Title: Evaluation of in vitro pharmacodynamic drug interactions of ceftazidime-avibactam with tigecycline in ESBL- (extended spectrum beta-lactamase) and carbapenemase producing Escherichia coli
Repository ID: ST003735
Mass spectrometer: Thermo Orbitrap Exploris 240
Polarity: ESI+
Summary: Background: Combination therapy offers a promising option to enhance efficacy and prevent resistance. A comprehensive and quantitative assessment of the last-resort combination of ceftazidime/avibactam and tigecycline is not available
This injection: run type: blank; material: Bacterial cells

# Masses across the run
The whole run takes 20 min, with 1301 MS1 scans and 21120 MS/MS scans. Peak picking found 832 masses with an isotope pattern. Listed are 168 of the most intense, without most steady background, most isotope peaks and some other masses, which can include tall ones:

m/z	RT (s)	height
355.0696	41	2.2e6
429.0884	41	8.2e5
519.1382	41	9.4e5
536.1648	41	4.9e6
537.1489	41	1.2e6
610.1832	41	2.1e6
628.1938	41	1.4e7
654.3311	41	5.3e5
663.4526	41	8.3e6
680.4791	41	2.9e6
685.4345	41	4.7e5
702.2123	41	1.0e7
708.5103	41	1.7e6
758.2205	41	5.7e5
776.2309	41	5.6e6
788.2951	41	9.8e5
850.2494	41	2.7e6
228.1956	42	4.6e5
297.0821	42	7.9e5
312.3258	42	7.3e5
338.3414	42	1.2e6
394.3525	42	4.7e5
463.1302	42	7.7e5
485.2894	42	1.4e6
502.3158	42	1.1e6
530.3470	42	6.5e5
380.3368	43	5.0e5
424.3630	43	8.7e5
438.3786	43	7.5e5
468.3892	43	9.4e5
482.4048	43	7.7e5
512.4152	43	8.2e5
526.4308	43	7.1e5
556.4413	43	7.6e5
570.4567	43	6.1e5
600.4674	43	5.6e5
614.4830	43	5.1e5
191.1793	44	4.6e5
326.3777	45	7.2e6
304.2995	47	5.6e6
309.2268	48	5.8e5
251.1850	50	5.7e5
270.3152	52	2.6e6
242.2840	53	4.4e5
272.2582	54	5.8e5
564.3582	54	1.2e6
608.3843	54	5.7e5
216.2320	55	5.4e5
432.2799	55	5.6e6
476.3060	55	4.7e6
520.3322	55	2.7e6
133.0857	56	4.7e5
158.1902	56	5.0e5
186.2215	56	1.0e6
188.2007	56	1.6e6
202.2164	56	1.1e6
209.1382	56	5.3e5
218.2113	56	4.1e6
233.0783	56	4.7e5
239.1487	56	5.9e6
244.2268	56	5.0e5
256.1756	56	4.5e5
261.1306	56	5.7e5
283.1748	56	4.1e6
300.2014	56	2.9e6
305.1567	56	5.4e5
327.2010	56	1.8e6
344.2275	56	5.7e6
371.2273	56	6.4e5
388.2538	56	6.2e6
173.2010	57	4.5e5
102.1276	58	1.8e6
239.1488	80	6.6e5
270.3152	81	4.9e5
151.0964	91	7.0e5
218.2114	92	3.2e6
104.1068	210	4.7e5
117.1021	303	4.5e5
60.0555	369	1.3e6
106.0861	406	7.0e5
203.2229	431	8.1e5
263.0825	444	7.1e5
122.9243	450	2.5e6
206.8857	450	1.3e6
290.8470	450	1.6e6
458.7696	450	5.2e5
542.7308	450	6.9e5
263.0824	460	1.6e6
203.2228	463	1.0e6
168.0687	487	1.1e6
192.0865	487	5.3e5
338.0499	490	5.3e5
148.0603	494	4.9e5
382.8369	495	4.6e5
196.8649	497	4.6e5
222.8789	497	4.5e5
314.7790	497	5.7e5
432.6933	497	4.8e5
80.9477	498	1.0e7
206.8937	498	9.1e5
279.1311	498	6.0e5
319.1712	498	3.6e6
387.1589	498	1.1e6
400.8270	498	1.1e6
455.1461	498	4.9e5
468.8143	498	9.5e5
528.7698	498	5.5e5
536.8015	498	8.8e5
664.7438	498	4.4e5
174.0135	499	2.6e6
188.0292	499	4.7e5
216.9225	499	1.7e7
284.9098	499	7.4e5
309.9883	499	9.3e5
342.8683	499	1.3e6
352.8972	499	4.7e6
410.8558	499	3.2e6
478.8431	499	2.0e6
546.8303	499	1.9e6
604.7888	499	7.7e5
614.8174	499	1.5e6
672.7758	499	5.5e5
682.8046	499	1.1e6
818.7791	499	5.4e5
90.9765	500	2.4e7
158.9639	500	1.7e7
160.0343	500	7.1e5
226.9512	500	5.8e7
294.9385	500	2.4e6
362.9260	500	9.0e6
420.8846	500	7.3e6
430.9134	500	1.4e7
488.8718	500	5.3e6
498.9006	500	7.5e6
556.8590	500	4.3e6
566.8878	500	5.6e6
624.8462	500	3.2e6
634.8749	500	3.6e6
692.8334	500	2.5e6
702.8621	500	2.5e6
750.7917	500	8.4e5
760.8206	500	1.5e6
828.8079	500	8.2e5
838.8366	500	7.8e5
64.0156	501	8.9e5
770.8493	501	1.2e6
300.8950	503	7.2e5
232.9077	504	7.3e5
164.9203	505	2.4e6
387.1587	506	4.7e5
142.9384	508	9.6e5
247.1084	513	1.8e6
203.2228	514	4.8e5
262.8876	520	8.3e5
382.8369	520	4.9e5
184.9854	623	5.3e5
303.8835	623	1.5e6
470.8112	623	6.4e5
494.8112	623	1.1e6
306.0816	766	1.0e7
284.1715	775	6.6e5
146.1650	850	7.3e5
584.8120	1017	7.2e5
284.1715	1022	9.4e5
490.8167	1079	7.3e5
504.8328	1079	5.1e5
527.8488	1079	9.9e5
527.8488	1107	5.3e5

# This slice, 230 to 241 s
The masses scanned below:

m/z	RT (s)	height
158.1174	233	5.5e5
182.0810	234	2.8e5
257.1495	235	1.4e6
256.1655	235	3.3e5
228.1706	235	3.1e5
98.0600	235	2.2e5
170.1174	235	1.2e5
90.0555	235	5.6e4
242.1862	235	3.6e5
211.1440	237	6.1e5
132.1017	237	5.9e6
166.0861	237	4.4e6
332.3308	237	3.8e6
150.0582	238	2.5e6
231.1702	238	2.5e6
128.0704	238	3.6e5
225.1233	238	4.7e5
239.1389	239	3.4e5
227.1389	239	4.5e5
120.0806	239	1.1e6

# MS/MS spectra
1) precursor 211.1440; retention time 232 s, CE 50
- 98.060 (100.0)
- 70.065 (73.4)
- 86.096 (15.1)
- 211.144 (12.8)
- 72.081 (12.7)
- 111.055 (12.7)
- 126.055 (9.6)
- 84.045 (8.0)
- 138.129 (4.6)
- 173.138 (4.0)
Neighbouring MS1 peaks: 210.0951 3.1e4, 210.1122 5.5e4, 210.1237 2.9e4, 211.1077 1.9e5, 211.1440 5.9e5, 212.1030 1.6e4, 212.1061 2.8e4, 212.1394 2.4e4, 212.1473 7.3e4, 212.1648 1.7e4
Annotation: Composition C11H19N2O2+; not identified further. Confidence 1.00. Likely class: Carboxylic acids and derivatives.
Peak formulas, by exact mass: 211.144 = C11H19N2O2+ precursor; 126.055 = C6H8NO2+; 111.055 = C5H7N2O+; 98.060 = C5H8NO+; 86.096 = C5H12N+; 84.045 = C4H6NO+; 72.081 = C4H10N+; 70.065 = C4H8N+

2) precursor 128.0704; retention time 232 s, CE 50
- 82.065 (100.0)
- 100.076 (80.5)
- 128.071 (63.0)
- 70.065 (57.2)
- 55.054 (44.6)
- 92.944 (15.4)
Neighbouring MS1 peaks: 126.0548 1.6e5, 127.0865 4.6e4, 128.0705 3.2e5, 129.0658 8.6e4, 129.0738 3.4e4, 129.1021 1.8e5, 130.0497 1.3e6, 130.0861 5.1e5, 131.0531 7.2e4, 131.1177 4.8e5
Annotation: C6H10NO2+; most likely C6H9NO2 as [M+H]+. No structure assigned. Confidence 0.79.
Peak formulas, by exact mass: 128.071 = C6H10NO2+ precursor; 100.076 = C5H10NO+; 82.065 = C5H8N+; 70.065 = C4H8N+; 55.054 = C4H7+

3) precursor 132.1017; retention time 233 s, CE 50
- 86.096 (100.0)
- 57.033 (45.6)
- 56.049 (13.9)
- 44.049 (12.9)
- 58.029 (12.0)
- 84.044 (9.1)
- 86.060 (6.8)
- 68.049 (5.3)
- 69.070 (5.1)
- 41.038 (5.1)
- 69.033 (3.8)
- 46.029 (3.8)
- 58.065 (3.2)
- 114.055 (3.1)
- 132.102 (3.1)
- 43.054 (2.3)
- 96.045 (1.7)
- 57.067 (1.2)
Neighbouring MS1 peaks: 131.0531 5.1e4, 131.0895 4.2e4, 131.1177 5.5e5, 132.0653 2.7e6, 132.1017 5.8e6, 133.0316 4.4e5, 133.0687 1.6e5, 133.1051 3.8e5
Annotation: Composition C6H14NO2+; not identified further. Confidence 1.00. Likely class: Carboxylic acids and derivatives.
Peak formulas, by exact mass: 132.102 = C6H14NO2+ precursor; 86.096 = C5H12N+; 86.060 = C4H8NO+; 84.044 = C4H6NO+; 69.070 = C5H9+; 68.049 = C4H6N+; 58.029 = C2H4NO+; 57.033 = C3H5O+; 56.049 = C3H6N+; 44.049 = C2H6N+; 41.038 = C3H5+

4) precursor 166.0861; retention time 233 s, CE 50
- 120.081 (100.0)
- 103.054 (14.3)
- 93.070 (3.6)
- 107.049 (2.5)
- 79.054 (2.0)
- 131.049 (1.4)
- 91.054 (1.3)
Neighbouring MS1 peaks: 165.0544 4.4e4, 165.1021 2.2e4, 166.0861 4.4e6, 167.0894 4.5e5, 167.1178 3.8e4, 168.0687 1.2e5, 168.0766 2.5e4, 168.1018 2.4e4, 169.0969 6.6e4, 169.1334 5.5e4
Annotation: C9H11NO2, seen as [M+H]+. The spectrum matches Phenylalanine, NC(Cc1ccccc1)C(=O)O (MSI level 2). Regioisomers cannot be ruled out by MS2. (Carboxylic acids and derivatives).
Peak formulas, by exact mass: 131.049 = C9H7O+; 120.081 = C8H10N+; 107.049 = C7H7O+; 103.054 = C8H7+; 93.070 = C7H9+; 91.054 = C7H7+; 79.054 = C6H7+

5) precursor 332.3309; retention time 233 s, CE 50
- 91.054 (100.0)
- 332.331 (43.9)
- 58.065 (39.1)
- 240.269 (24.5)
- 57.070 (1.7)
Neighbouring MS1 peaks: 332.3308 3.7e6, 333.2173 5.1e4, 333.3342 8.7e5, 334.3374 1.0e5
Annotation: [M]+ of C23H42N: Benzyl-dimethyl-tetradecylammonium, CCCCCCCCCCCCCC[N+](C)(C)Cc1ccccc1, or an isomer much like it. Confidence 0.97. Likely class: Benzene and substituted derivatives.
Peak formulas, by exact mass: 332.331 = C23H42N+ precursor; 240.269 = C16H34N+; 91.054 = C7H7+; 58.065 = C3H8N+

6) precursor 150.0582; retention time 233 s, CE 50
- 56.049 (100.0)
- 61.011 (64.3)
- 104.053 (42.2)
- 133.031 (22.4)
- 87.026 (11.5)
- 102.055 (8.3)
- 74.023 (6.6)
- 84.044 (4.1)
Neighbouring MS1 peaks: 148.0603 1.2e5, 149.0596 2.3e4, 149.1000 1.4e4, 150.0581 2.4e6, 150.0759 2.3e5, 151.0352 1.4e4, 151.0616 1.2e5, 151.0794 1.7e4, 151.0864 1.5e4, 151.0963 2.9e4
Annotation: [M+H]+ of Methionine (C5H11NO2S); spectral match. CSCCC(N)C(=O)O.
Peak formulas, by exact mass: 133.031 = C5H9O2S+; 104.053 = C4H10NS+; 102.055 = C4H8NO2+; 87.026 = C4H7S+; 84.044 = C4H6NO+; 74.023 = C2H4NO2+; 61.011 = C2H5S+; 56.049 = C3H6N+

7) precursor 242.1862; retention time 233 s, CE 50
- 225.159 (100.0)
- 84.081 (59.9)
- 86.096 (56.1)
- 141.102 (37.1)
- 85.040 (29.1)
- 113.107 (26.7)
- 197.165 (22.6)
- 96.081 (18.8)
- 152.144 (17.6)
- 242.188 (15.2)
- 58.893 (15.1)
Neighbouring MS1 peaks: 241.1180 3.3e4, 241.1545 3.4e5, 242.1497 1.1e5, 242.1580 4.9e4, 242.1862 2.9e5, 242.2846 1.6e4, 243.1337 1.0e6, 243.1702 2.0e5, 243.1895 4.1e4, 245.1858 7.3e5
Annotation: Composition C12H24N3O2+; not identified further. Confidence 0.98.
Peak formulas, by exact mass: 242.188 = C12H24N3O2+ precursor; 225.159 = C12H21N2O2+; 197.165 = C11H21N2O+; 152.144 = C10H18N+; 141.102 = C7H13N2O+; 113.107 = C6H13N2+; 96.081 = C6H10N+; 86.096 = C5H12N+; 85.040 = C3H5N2O+; 84.081 = C5H10N+

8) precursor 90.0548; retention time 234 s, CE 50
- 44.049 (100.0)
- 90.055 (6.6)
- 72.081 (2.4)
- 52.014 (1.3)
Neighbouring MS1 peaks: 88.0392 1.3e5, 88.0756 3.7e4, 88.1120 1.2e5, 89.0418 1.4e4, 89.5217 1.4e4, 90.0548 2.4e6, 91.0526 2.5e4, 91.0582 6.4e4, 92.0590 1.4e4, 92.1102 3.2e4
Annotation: Composition C3H8NO2+; not identified further. Confidence 1.00.
Ranked candidates for C3H7NO2 [M+H]+: Alanine, CC(N)C(=O)O (26%); Sarcosine, CNCC(=O)O (4%); beta-Alanine, NCCC(=O)O (4%); something else (66%)
Peak formulas, by exact mass: 90.055 = C3H8NO2+ precursor; 44.049 = C2H6N+

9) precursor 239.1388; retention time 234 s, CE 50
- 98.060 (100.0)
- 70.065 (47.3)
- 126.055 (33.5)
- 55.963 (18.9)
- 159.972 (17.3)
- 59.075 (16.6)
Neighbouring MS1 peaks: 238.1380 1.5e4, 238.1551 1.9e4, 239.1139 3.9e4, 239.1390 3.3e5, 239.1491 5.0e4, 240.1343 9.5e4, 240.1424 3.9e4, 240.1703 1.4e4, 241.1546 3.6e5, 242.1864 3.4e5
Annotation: Composition C12H19N2O3+; not identified further. Confidence 0.99.
Ranked candidates for C12H18N2O3 [M+H]+: O=C1CCCN1CC(=O)N1CC(O)(C2CC2)C1 (13%); something else (87%)
Peak formulas, by exact mass: 126.055 = C6H8NO2+; 98.060 = C5H8NO+; 70.065 = C4H8N+

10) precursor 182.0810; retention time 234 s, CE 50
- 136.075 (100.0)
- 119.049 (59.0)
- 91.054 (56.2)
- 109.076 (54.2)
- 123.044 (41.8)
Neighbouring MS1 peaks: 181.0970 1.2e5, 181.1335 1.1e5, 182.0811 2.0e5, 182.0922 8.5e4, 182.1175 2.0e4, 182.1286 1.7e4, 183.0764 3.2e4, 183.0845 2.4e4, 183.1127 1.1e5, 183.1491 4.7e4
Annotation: [M+H]+ of C9H11NO3: Tyrosine, NC(Cc1ccc(O)cc1)C(=O)O. Confidence 0.93. Likely class: Carboxylic acids and derivatives.
Ranked candidates for C9H11NO3 [M+H]+: Tyrosine, NC(Cc1ccc(O)cc1)C(=O)O (93%); something else (7%)
Peak formulas, by exact mass: 136.075 = C8H10NO+ tyrosine immonium; 123.044 = C7H7O2+; 119.049 = C8H7O+; 91.054 = C7H7+ benzyl/tropylium

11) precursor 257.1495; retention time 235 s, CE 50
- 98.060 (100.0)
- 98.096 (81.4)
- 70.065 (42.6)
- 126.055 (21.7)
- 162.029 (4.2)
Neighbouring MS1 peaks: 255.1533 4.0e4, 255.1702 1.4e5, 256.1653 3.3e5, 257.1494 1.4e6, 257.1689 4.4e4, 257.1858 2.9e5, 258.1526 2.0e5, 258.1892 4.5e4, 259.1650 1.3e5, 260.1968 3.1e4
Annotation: C12H21N2O4+; most likely C12H20N2O4 as [M+H]+. No structure assigned. Confidence 0.89.
Peak formulas, by exact mass: 126.055 = C6H8NO2+; 98.096 = C6H12N+; 98.060 = C5H8NO+; 70.065 = C4H8N+

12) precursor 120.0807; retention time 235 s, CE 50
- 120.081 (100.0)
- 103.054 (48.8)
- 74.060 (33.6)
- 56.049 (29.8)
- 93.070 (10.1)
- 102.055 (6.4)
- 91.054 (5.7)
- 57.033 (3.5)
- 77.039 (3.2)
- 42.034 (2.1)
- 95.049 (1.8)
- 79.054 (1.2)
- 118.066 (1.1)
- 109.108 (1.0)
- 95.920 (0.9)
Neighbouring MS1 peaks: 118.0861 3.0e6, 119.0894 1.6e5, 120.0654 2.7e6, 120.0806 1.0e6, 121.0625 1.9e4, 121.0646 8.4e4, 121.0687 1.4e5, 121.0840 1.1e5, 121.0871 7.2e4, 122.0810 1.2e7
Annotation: Composition C8H10N+; not identified further. Possibly formed in the source. Confidence 1.00.
Peak formulas, by exact mass: 120.081 = C8H10N+ precursor; 103.054 = C8H7+; 93.070 = C7H9+; 91.054 = C7H7+; 77.039 = C6H5+; 56.049 = C3H6N+; 42.034 = C2H4N+

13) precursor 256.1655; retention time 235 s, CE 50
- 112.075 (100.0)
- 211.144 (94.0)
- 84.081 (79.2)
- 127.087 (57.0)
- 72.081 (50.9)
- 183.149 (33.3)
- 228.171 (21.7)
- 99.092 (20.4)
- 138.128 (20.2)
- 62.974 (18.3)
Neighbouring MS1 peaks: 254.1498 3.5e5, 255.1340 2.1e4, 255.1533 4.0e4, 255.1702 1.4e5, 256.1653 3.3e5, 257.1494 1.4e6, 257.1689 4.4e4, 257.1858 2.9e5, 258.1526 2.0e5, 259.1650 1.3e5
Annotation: Composition C12H22N3O3+; not identified further. Confidence 0.99. Likely class: Carboxylic acids and derivatives.
Peak formulas, by exact mass: 228.171 = C11H22N3O2+; 211.144 = C11H19N2O2+; 183.149 = C10H19N2O+; 138.128 = C9H16N+; 127.087 = C6H11N2O+; 112.075 = C6H10NO+; 99.092 = C5H11N2+; 84.081 = C5H10N+; 72.081 = C4H10N+

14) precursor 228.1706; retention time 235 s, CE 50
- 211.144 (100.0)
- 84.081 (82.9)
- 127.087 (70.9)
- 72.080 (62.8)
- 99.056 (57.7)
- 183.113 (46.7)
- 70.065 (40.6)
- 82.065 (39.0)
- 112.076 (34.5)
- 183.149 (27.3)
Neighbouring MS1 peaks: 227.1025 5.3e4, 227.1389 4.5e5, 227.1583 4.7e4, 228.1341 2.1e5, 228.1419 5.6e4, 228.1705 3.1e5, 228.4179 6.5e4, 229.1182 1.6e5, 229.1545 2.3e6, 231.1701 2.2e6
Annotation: Composition C11H22N3O2+; not identified further. Confidence 0.97.
Peak formulas, by exact mass: 211.144 = C11H19N2O2+; 183.149 = C10H19N2O+; 183.113 = C9H15N2O2+; 127.087 = C6H11N2O+; 112.076 = C6H10NO+; 99.056 = C4H7N2O+; 84.081 = C5H10N+; 82.065 = C5H8N+; 72.080 = C4H10N+; 70.065 = C4H8N+

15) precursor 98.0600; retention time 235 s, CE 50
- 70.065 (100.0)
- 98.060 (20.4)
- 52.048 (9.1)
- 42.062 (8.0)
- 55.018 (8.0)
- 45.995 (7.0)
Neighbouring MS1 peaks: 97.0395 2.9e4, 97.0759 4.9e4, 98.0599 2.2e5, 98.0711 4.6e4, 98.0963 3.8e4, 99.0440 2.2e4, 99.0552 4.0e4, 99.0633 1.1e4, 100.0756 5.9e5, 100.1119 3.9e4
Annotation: Composition C5H8NO+; not identified further. Confidence 1.00.
Ranked candidates for C5H9NO2 [M+H-H2O]+: Proline, O=C(O)C1CCCN1 (10%); something else (90%)
Peak formulas, by exact mass: 98.060 = C5H8NO+ precursor; 70.065 = C4H8N+; 55.018 = C3H3O+

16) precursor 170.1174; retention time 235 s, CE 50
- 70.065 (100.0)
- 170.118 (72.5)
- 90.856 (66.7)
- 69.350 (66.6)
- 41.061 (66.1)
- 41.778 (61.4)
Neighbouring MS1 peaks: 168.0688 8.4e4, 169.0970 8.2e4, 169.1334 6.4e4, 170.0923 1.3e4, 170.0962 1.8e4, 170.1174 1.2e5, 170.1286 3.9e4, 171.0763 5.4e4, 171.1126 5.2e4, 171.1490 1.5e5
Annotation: C9H16NO2+; most likely C9H15NO2 as [M+H]+. No structure assigned. Much of the strong signal is not assigned to this ion.

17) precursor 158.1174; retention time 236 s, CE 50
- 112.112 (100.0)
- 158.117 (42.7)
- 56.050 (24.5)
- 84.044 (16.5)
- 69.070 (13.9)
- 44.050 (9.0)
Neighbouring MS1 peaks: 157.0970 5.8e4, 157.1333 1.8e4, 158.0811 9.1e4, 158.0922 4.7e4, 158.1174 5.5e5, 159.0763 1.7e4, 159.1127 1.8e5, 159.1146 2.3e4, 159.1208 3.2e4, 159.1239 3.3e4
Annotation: C8H16NO2+; most likely C8H15NO2 as [M+H]+. No structure assigned. Confidence 0.72. Likely class: Carboxylic acids and derivatives.
Peak formulas, by exact mass: 158.117 = C8H16NO2+ precursor; 112.112 = C7H14N+; 84.044 = C4H6NO+; 69.070 = C5H9+; 56.050 = C3H6N+; 44.050 = C2H6N+

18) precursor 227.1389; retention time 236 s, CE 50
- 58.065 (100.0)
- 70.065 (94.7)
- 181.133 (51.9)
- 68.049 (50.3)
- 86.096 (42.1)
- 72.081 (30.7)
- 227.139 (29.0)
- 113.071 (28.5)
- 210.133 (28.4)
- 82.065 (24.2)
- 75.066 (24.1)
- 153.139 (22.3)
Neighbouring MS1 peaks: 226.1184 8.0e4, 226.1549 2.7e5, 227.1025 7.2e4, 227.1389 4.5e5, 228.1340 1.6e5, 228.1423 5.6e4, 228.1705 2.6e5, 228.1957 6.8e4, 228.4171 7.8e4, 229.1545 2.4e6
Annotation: C11H19N2O3+; most likely C11H18N2O3 as [M+H]+. No structure assigned. Confidence 0.96. Likely class: Carboxylic acids and derivatives.
Ranked candidates for C11H18N2O3 [M+H]+: cyclo(L-Leu-L-4-Hyp), CC(C)CC1NC(=O)C2CC(O)CN2C1=O (12%); CC(C)CC1NC(=O)C2C(O)CCN2C1=O (10%); CCC(C)C1NC(=O)C2C(O)CCN2C1=O (7%); CCC(C)C1NC(=O)C2CCC(O)N2C1=O (4%); Staphyloamide A, CCC(C)C1NC(=O)C2(O)CCCN2C1=O (4%); something else (63%)
Peak formulas, by exact mass: 227.139 = C11H19N2O3+ precursor; 181.133 = C10H17N2O+; 153.139 = C9H17N2+; 113.071 = C5H9N2O+; 86.096 = C5H12N+; 82.065 = C5H8N+; 72.081 = C4H10N+; 70.065 = C4H8N+; 68.049 = C4H6N+; 58.065 = C3H8N+

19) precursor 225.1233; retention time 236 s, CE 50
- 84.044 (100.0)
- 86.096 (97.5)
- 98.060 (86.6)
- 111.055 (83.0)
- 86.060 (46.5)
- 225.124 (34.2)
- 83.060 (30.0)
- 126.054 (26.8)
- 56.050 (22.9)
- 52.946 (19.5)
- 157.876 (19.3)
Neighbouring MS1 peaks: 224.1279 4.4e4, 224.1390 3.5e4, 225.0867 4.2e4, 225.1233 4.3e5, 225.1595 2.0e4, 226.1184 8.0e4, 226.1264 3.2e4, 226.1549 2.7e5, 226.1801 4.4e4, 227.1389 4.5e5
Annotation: Composition C11H17N2O3+; not identified further. Confidence 1.00.
Peak formulas, by exact mass: 225.124 = C11H17N2O3+ precursor; 126.054 = C6H8NO2+; 111.055 = C5H7N2O+; 98.060 = C5H8NO+; 86.096 = C5H12N+; 86.060 = C4H8NO+; 84.044 = C4H6NO+; 83.060 = C4H7N2+; 56.050 = C3H6N+

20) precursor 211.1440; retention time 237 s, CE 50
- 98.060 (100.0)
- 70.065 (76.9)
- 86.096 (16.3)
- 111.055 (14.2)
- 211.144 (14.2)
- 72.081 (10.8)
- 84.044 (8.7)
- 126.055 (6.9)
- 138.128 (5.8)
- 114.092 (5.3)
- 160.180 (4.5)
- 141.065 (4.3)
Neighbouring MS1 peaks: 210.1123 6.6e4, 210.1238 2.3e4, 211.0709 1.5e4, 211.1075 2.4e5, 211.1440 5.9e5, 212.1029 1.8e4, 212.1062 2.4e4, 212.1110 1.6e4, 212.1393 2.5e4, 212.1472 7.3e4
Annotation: Composition C11H19N2O2+; not identified further. Confidence 1.00. Likely class: Carboxylic acids and derivatives.
Peak formulas, by exact mass: 211.144 = C11H19N2O2+ precursor; 141.065 = C6H9N2O2+; 138.128 = C9H16N+; 126.055 = C6H8NO2+; 114.092 = C6H12NO+; 111.055 = C5H7N2O+; 98.060 = C5H8NO+; 86.096 = C5H12N+; 84.044 = C4H6NO+; 72.081 = C4H10N+; 70.065 = C4H8N+

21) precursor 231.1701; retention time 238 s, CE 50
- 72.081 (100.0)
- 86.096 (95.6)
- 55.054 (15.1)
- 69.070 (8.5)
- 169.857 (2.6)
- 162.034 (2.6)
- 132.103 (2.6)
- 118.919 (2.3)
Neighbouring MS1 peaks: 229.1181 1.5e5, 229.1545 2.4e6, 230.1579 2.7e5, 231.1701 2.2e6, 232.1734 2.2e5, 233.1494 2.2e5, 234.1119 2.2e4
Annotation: [M+H]+ of C11H22N2O3; a weak lead is ValylIsoleucine, CCC(C)C(NC(=O)C(N)C(C)C)C(=O)O or something close to it. Confidence 0.55. Likely class: Carboxylic acids and derivatives.
Peak formulas, by exact mass: 86.096 = C5H12N+; 72.081 = C4H10N+; 69.070 = C5H9+; 55.054 = C4H7+

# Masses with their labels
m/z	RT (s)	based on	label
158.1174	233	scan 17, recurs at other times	probably C8H15NO2 [M+H]+ (perhaps background, or a peak's tail)
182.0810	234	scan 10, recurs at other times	Tyrosine, C9H11NO3 [M+H]+ (perhaps background, or a peak's tail)
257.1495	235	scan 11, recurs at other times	probably C12H20N2O4 [M+H]+ (perhaps background, or a peak's tail)
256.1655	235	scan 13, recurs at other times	C12H22N3O3+ (perhaps background, or a peak's tail)
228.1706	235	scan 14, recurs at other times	C11H22N3O2+ (perhaps background, or a peak's tail)
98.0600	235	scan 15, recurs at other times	C5H8NO+ (perhaps background, or a peak's tail)
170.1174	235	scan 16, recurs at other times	probably C9H15NO2 [M+H]+ (the spectrum may be mixed) (perhaps background, or a peak's tail)
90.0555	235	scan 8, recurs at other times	C3H8NO2+ (perhaps background, or a peak's tail)
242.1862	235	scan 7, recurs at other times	C12H24N3O2+ (perhaps background, or a peak's tail)
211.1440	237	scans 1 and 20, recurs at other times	C11H19N2O2+ (perhaps background, or a peak's tail)
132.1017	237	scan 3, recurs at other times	C6H14NO2+ (perhaps background, or a peak's tail)
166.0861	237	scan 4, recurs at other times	putatively Phenylalanine, C9H11NO2 [M+H]+ (perhaps background, or a peak's tail)
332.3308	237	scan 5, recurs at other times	Benzyl-dimethyl-tetradecylammonium or an isomer, C23H42N [M]+, usually a lab contaminant (perhaps background, or a peak's tail)
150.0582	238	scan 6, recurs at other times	putatively Methionine, C5H11NO2S [M+H]+ (perhaps background, or a peak's tail)
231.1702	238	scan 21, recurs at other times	tentatively ValylIsoleucine or an isomer, C11H22N2O3 [M+H]+ (perhaps background, or a peak's tail)
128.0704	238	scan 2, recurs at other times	probably C6H9NO2 [M+H]+ (perhaps background, or a peak's tail)
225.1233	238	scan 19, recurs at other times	C11H17N2O3+ (perhaps background, or a peak's tail)
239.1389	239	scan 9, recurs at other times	C12H19N2O3+ (perhaps background, or a peak's tail)
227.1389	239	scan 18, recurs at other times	probably C11H18N2O3 [M+H]+ (perhaps background, or a peak's tail)
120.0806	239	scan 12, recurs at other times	C8H10N+ (perhaps background, or a peak's tail)